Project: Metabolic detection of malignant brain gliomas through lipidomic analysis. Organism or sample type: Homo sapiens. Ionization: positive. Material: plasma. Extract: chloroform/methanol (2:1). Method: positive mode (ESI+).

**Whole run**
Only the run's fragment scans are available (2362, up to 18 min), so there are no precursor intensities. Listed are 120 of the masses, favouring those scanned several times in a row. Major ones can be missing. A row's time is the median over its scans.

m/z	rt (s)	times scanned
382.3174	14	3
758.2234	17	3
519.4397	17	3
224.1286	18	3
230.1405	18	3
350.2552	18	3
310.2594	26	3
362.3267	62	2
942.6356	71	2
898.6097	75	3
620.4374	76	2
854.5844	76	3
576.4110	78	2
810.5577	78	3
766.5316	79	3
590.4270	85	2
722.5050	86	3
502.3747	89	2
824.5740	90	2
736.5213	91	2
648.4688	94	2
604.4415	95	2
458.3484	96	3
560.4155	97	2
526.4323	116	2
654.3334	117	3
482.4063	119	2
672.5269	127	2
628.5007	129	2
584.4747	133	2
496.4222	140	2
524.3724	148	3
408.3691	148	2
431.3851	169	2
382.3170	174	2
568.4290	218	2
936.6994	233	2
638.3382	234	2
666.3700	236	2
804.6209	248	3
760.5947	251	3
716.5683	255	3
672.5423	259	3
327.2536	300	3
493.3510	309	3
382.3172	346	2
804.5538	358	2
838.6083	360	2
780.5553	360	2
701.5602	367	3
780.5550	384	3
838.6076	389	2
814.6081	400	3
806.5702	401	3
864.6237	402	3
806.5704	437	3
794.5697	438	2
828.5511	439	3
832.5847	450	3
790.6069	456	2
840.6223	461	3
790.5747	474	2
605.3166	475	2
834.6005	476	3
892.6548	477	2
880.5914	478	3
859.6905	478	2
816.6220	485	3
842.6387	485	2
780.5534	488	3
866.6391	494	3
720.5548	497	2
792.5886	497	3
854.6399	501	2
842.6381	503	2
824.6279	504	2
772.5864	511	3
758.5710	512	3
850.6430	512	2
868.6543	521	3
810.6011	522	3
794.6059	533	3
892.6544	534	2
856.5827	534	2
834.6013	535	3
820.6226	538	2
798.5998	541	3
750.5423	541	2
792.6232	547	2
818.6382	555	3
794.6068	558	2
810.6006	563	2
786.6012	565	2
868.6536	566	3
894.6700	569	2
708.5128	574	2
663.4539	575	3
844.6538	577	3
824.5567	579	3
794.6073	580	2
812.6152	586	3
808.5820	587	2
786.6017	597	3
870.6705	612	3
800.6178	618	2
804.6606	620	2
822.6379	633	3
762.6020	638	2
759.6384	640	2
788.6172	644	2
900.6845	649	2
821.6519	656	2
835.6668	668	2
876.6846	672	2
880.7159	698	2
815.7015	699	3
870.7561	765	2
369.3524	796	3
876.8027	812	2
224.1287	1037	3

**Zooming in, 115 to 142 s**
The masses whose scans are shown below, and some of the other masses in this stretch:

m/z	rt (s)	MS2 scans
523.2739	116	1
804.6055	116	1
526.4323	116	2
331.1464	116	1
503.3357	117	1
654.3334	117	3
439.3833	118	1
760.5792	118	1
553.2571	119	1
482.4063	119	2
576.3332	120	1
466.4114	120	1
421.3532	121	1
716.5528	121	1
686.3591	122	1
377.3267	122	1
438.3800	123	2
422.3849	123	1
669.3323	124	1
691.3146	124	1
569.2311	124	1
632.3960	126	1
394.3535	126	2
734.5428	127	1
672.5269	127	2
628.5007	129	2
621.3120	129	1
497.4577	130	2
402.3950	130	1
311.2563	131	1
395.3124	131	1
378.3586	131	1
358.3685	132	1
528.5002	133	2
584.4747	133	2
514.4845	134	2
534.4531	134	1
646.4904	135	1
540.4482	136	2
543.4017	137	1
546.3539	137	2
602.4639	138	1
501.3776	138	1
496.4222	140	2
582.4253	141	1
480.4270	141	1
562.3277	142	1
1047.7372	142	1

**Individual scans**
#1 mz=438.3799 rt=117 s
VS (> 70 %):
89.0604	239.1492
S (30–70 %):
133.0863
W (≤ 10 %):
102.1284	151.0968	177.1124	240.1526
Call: Likely formula C23H48O6 ([M+NH4]+, ion C23H52NO6+).
Chance of each structure for C23H48O6 [M+NH4]+:
2-[2-[2-[2-(2-tridecoxyethoxy)ethoxy]ethoxy]ethoxy]ethanol, CCCCCCCCCCCCCOCCOCCOCCOCCOCCO (20%)
CCCCCCCCCCCC(C)OCCOCCOCCOCCOCCO (in silico) (11%)
something else (69%)

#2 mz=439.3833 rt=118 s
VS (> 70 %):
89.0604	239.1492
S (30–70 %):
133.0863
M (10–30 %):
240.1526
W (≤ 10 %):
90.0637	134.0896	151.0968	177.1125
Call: Likely formula C23H48O6 ([M+NH4]+, ion C23H52NO6+). What was isolated is the M+1 isotope of that ion.

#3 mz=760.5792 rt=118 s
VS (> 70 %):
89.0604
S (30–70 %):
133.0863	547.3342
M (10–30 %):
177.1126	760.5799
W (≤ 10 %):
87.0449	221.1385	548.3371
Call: Likely formula C38H78O13 ([M+NH4]+, ion C38H82NO13+). Likely class: Organooxygen compounds.
Chance of each structure for C38H78O13 [M+NH4]+:
CCCCCCCCCCCCCCOCCOCCOCCOCCOCCOCCOCCOCCOCCOCCOCCOCCO (36%)
CCCCCCCCCCCCC(C)OCCOCCOCCOCCOCCOCCOCCOCCOCCOCCOCCOCCO (in silico) (3%)
something else (61%)

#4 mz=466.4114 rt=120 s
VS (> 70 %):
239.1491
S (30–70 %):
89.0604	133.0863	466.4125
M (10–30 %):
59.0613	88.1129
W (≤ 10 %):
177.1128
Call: Tentative composition C25H56NO6+.

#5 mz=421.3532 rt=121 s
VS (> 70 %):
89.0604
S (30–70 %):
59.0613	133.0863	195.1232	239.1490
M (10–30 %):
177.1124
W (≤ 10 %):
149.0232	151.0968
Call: Elutes with scan 1, and together they fit one molecule, C23H48O6, as [M+NH4]+ there and [M+H]+ here. So this ion is probably C23H49O6+.
Chance of each structure for C23H48O6 [M+H]+:
2-[2-[2-[2-(2-tridecoxyethoxy)ethoxy]ethoxy]ethoxy]ethanol, CCCCCCCCCCCCCOCCOCCOCCOCCOCCO (16%)
CCCCCCCCCCCC(C)OCCOCCOCCOCCOCCO (in silico) (8%)
something else (76%)

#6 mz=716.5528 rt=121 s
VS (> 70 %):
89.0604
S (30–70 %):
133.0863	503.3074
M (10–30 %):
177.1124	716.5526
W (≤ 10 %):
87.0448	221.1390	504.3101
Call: Likely formula C36H74O12 ([M+NH4]+, ion C36H78NO12+).
Chance of each structure for C36H74O12 [M+NH4]+:
CCCCCCCCCCCCCCOCCOCCOCCOCCOCCOCCOCCOCCOCCOCCOCCO (46%)
something else (54%)

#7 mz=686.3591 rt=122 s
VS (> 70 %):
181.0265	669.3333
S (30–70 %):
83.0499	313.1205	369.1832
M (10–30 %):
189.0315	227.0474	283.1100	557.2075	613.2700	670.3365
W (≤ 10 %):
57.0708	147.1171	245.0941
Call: Likely formula C34H54O9P2 ([M+NH4]+, ion C34H58NO9P2+).

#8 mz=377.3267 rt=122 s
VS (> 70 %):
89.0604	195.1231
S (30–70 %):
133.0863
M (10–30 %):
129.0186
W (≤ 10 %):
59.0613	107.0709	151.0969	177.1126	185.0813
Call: Fragment formulas: 195.1231 C8H19O5+, 151.0969 C6H15O4+, 107.0709 C4H11O3+. Likely formula C21H44O5 ([M+H]+, ion C21H45O5+).
Chance of each structure for C21H44O5 [M+H]+:
2-[2-[2-(2-tridecoxyethoxy)ethoxy]ethoxy]ethanol, CCCCCCCCCCCCCOCCOCCOCCOCCO (46%)
2-[2-[2-[2-(11-methyldodecoxy)ethoxy]ethoxy]ethoxy]ethanol, CC(C)CCCCCCCCCCOCCOCCOCCOCCO (3%)
something else (51%)

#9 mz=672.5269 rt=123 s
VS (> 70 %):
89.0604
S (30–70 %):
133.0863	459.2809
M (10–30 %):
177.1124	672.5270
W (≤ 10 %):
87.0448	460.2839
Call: Likely formula C34H70O11 ([M+NH4]+, ion C34H74NO11+).
Chance of each structure for C34H70O11 [M+NH4]+:
CCCCCCCCCCCCCCOCCOCCOCCOCCOCCOCCOCCOCCOCCOCCO (28%)
CCCCCCCCCCCCC(C)OCCOCCOCCOCCOCCOCCOCCOCCOCCOCCO (in silico) (5%)
something else (67%)

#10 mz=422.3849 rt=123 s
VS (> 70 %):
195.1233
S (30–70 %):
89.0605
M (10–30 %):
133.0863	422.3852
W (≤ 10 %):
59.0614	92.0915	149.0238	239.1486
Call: Likely formula C23H48O5 ([M+NH4]+, ion C23H52NO5+).
Chance of each structure for C23H48O5 [M+NH4]+:
2-[2-[2-(2-pentadecoxyethoxy)ethoxy]ethoxy]ethanol, CCCCCCCCCCCCCCCOCCOCCOCCOCCO (48%)
something else (52%)

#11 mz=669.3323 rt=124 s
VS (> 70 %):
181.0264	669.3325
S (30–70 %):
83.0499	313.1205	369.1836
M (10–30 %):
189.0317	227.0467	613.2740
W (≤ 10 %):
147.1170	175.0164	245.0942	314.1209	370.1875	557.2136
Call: Elutes with scan 7, and the two masses fit one molecule, C34H54O9P2, as [M+NH4]+ there and [M+H]+ here. That would make the ion C34H55O9P2+.
Chance of each structure for C34H54O9P2 [M+H]+:
COP(=O)(OCC1(CO)COP(=O)(Oc2ccc(C(C)(C)C)cc2C(C)(C)C)OC1)Oc1ccc(C(C)(C)C)cc1C(C)(C)C (in silico) (19%)
something else (81%)

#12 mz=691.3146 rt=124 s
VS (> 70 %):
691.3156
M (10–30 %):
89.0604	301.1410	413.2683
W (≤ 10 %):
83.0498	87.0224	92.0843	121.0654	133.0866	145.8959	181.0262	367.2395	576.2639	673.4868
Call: Comes out with scan 7, and together they fit one molecule, C34H54O9P2, as [M+NH4]+ there and [M+Na]+ here. That would make the ion C34H54NaO9P2+.

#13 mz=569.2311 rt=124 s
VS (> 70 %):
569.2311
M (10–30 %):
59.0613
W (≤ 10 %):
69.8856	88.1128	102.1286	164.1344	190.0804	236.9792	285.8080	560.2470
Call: Small ions: 102.1286 C6H16N+, 88.1128 C5H14N+, 59.0613 C2H7N2+.

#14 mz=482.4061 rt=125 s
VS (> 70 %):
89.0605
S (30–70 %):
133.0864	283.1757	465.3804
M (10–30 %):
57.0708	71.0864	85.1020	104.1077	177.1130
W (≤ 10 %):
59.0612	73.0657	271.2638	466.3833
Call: Likely formula C25H52O7 ([M+NH4]+, ion C25H56NO7+).
Chance of each structure for C25H52O7 [M+NH4]+:
CCCCCCCCCCCCCOCCOCCOCCOCCOCCOCCO (28%)
CCCCCCCCCCCC(C)OCCOCCOCCOCCOCCOCCO (in silico) (6%)
something else (66%)

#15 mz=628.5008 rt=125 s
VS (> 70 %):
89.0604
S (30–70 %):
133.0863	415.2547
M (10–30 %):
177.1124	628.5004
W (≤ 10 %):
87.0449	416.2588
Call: Likely formula C32H66O10 ([M+NH4]+, ion C32H70NO10+).
Chance of each structure for C32H66O10 [M+NH4]+:
CCCCCCCCCCCCCCOCCOCCOCCOCCOCCOCCOCCOCCOCCO (29%)
CCCCCCCCCCCCC(C)OCCOCCOCCOCCOCCOCCOCCOCCOCCO (in silico) (4%)
something else (67%)

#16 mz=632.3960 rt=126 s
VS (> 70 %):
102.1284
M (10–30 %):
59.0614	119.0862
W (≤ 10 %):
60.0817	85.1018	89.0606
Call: Small ions: 119.0862 C9H11+, 102.1284 C6H16N+, 89.0606 C4H9O2+, 60.0817 C3H10N+, 59.0614 C2H7N2+.

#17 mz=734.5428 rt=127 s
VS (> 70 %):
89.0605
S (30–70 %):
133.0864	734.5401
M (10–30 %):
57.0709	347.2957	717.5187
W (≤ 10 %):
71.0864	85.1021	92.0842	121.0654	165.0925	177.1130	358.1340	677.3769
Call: Formula candidates: C39H76NO11+ 0.86. If right, neutral C39H72O11, [M+NH4]+. Losses from the precursor: NH3 to 717.5187. Small ions: 165.0925 C10H13O2+, 121.0654 C8H9O+, 89.0605 C4H9O2+, 85.1021 C6H13+, 57.0709 C4H9+. Often a marker: 89.0605 (polyethylene glycol unit); isomers are possible.

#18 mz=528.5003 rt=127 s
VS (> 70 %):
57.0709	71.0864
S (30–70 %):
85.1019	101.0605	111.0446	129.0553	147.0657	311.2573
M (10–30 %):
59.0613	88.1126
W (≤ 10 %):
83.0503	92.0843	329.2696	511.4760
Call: Assigned product ions: 129.0553 C6H9O3+, 85.1019 C6H13+, 71.0864 C5H11+, 57.0709 C4H9+. Composition C32H66NO4+; not identified further.

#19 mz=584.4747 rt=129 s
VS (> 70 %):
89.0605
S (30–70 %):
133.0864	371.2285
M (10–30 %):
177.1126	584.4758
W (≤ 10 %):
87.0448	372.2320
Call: [M+NH4]+ of C30H62O9; a weak lead is CCCCCCCCCCCCCCOCCOCCOCCOCCOCCOCCOCCOCCO or something close to it. Likely class: Organooxygen compounds.

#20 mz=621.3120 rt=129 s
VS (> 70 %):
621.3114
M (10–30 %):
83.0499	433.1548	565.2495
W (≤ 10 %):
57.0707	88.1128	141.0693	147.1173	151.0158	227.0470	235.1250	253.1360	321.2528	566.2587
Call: Assigned product ions: 565.2495 C29H43O7P2+, 83.0499 C5H7O+. Tentative composition C33H51O7P2+.

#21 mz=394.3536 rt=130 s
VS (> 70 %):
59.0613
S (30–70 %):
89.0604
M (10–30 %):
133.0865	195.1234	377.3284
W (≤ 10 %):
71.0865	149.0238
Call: Elutes with scan 8, and the two masses fit one molecule, C21H44O5, as [M+H]+ there and [M+NH4]+ here. So this ion is probably C21H48NO5+.

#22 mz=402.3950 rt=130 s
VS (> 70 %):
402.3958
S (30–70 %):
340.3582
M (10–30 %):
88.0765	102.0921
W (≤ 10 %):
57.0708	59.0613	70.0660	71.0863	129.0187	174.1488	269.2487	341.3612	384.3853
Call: [M+H]+ of C24H51NO3; a weak lead is 2-[2-(2-hydroxyethoxy)ethyl-octadecylamino]ethanol, CCCCCCCCCCCCCCCCCCN(CCO)CCOCCO or something close to it.

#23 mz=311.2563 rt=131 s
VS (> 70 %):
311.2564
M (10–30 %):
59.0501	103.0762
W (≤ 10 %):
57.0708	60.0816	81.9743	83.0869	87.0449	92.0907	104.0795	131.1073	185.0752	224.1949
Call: Small ions: 103.0762 C5H11O2+, 87.0449 C4H7O2+, 60.0816 C3H10N+, 59.0501 C3H7O+, 57.0708 C4H9+.

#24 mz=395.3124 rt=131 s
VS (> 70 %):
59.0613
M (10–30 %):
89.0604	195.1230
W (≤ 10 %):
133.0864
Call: Composition C19H43N2O6+; not identified further. Another ion of the same compound would help confirm this.

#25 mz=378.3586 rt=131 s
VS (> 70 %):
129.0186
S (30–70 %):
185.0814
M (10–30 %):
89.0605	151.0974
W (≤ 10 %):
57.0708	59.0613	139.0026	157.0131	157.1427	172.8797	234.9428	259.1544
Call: Tentative composition C21H48NO4+.

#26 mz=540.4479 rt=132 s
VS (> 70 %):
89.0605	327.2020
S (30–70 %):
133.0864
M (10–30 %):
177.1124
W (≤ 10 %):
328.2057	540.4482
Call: [M+NH4]+ of C28H58O8; a weak lead is CCCCCCCCCCCCCCOCCOCCOCCOCCOCCOCCOCCO or something close to it.

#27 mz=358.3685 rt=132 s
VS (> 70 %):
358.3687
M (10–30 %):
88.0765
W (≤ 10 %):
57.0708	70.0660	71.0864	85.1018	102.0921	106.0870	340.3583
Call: Composition C22H48NO2+; not identified further.

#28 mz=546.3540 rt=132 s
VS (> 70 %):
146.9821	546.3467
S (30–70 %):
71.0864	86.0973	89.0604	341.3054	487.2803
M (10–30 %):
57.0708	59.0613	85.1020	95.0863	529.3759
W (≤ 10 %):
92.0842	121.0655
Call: Formula candidates: C26H54NNaO7P+ 0.49. Small ions: 89.0604 C4H9O2+, 86.0973 C5H12N+, 71.0864 C5H11+, 59.0613 C2H7N2+, 57.0708 C4H9+. Often a marker: 89.0604 (polyethylene glycol unit), 86.0973 (leucine or isoleucine immonium); isomers are possible.

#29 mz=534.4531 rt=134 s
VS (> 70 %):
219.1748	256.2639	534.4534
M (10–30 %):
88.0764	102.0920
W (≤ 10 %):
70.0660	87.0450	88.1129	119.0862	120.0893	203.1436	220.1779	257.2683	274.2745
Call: Level 4: C33H60NO4+.

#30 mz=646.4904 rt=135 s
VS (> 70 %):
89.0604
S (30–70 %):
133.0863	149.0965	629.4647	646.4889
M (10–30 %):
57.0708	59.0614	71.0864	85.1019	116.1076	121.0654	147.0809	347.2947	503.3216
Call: Assigned product ions: 629.4647 C35H65O9+, 347.2947 C23H39O2+, 149.0965 C10H13O+, 147.0809 C10H11O+, 121.0654 C8H9O+, 57.0708 C4H9+. The ion is best explained as C35H68NO9+.

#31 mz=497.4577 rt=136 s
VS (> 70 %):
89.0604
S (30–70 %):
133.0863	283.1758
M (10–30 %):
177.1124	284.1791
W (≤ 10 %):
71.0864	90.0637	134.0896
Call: Composition C31H61O4+; not identified further. A better scan would help confirm this.

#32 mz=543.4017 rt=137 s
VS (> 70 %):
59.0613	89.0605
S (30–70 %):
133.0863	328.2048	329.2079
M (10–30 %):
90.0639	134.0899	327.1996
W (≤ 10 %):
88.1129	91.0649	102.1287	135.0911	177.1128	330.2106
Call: Tentative composition C29H55N2O7+. Another ion of the same compound would help confirm this.

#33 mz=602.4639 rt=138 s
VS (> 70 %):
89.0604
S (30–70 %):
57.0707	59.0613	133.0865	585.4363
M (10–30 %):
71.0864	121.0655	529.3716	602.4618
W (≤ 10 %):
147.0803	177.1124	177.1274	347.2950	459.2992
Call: Assigned product ions: 71.0864 C5H11+, 57.0707 C4H9+. Likely formula C33H60O8 ([M+NH4]+, ion C33H64NO8+).

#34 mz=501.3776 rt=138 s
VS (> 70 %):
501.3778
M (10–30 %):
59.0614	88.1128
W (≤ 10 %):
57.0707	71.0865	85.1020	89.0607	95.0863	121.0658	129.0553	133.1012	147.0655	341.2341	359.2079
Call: Tentative composition C26H54NaO7+. Another ion of the same compound would help confirm this.

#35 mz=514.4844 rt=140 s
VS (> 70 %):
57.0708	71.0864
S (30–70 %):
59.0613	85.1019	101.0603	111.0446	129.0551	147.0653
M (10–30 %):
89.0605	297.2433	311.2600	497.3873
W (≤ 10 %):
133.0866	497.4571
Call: Composition C31H64NO4+; not identified further. Likely class: Fatty Acyls.

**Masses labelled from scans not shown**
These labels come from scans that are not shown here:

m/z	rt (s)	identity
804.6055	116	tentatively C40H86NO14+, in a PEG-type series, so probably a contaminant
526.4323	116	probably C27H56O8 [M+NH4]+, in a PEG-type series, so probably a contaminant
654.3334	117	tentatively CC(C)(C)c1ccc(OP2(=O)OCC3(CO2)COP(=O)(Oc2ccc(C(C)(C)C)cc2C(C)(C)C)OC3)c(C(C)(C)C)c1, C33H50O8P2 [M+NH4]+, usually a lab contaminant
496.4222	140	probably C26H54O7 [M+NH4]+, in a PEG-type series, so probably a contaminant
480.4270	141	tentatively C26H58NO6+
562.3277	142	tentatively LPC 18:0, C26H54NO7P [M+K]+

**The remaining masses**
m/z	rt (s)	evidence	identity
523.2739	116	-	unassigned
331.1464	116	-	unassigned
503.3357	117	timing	probably [M+K]+ of the molecule that gives 482.4063 (C25H52O7), in a PEG-type series, so probably a contaminant
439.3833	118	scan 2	perhaps an isotope peak of C23H52NO6+
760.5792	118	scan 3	probably C38H78O13 [M+NH4]+, in a PEG-type series, so probably a contaminant
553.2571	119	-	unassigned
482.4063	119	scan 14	probably C25H52O7 [M+NH4]+, in a PEG-type series, so probably a contaminant
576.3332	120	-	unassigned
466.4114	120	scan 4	tentatively C25H56NO6+
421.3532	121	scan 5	probably C23H48O6 [M+H]+
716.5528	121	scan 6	probably C36H74O12 [M+NH4]+, in a PEG-type series, so probably a contaminant
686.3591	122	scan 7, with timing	probably [M+NH4]+ of the molecule that gives 669.3323 (C34H54O9P2)
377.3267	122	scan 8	probably C21H44O5 [M+H]+
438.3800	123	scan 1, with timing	probably [M+NH4]+ of the molecule that gives 421.3532 (C23H48O6)
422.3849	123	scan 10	probably C23H48O5 [M+NH4]+
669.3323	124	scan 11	probably C34H54O9P2 [M+H]+
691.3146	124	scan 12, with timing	probably [M+Na]+ of the molecule that gives 669.3323 (C34H54O9P2)
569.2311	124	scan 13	unassigned
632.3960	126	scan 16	unassigned
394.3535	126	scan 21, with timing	probably [M+NH4]+ of the molecule that gives 377.3267 (C21H44O5)
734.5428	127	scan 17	unassigned
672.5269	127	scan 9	probably C34H70O11 [M+NH4]+, in a PEG-type series, so probably a contaminant
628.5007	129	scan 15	probably C32H66O10 [M+NH4]+, in a PEG-type series, so probably a contaminant
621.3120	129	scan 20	tentatively C33H51O7P2+
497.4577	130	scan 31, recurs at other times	probably C31H61O4+ (perhaps background, or a peak's tail)
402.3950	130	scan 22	tentatively 2-[2-(2-hydroxyethoxy)ethyl-octadecylamino]ethanol or an isomer, C24H51NO3 [M+H]+, usually a lab contaminant
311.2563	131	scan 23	unassigned
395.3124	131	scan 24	probably C19H43N2O6+
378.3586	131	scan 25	tentatively C21H48NO4+
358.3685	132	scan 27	C22H48NO2+
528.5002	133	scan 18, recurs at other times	C32H66NO4+ (perhaps background, or a peak's tail)
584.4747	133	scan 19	tentatively CCCCCCCCCCCCCCOCCOCCOCCOCCOCCOCCOCCOCCO or an isomer, C30H62O9 [M+NH4]+, usually a lab contaminant
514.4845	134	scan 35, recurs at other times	C31H64NO4+ (perhaps background, or a peak's tail)
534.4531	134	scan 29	C33H60NO4+
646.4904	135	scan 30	C35H68NO9+
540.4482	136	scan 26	tentatively CCCCCCCCCCCCCCOCCOCCOCCOCCOCCOCCOCCO or an isomer, C28H58O8 [M+NH4]+, usually a lab contaminant
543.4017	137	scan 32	tentatively C29H55N2O7+
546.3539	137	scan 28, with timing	probably [M+Na]+ of the molecule that gives 562.3277 (tentatively LPC 18:0)
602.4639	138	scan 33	probably C33H60O8 [M+NH4]+
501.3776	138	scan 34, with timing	probably [M+Na]+ of the molecule that gives 496.4222 (C26H54O7), in a PEG-type series, so probably a contaminant
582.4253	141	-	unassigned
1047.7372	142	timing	probably [2M+H]+ of the molecule that gives 562.3277 (tentatively LPC 18:0)

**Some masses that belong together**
- At 119 s, 2 masses probably come from one molecule, C25H52O7, in a PEG-type series, so probably a contaminant: 482.4063 [M+NH4]+ and 503.3357 [M+K]+.
- At 121 s, 2 masses probably come from one molecule, C23H48O6: 421.3532 [M+H]+ and 438.3800 [M+NH4]+.
- At 122 s, 2 masses probably come from one molecule, C21H44O5: 377.3267 [M+H]+ and 394.3535 [M+NH4]+.
- At 124 s, 3 masses probably come from one molecule, C34H54O9P2: 669.3323 [M+H]+, 691.3146 [M+Na]+ and 686.3591 [M+NH4]+.
- At 140 s, 2 masses probably come from one molecule, C26H54O7, in a PEG-type series, so probably a contaminant: 496.4222 [M+NH4]+ and 501.3776 [M+Na]+.
- At 142 s, 3 masses probably come from one molecule, tentatively LPC 18:0 (C26H54NO7P): 562.3277 [M+K]+, 546.3539 [M+Na]+ and 1047.7372 [2M+H]+.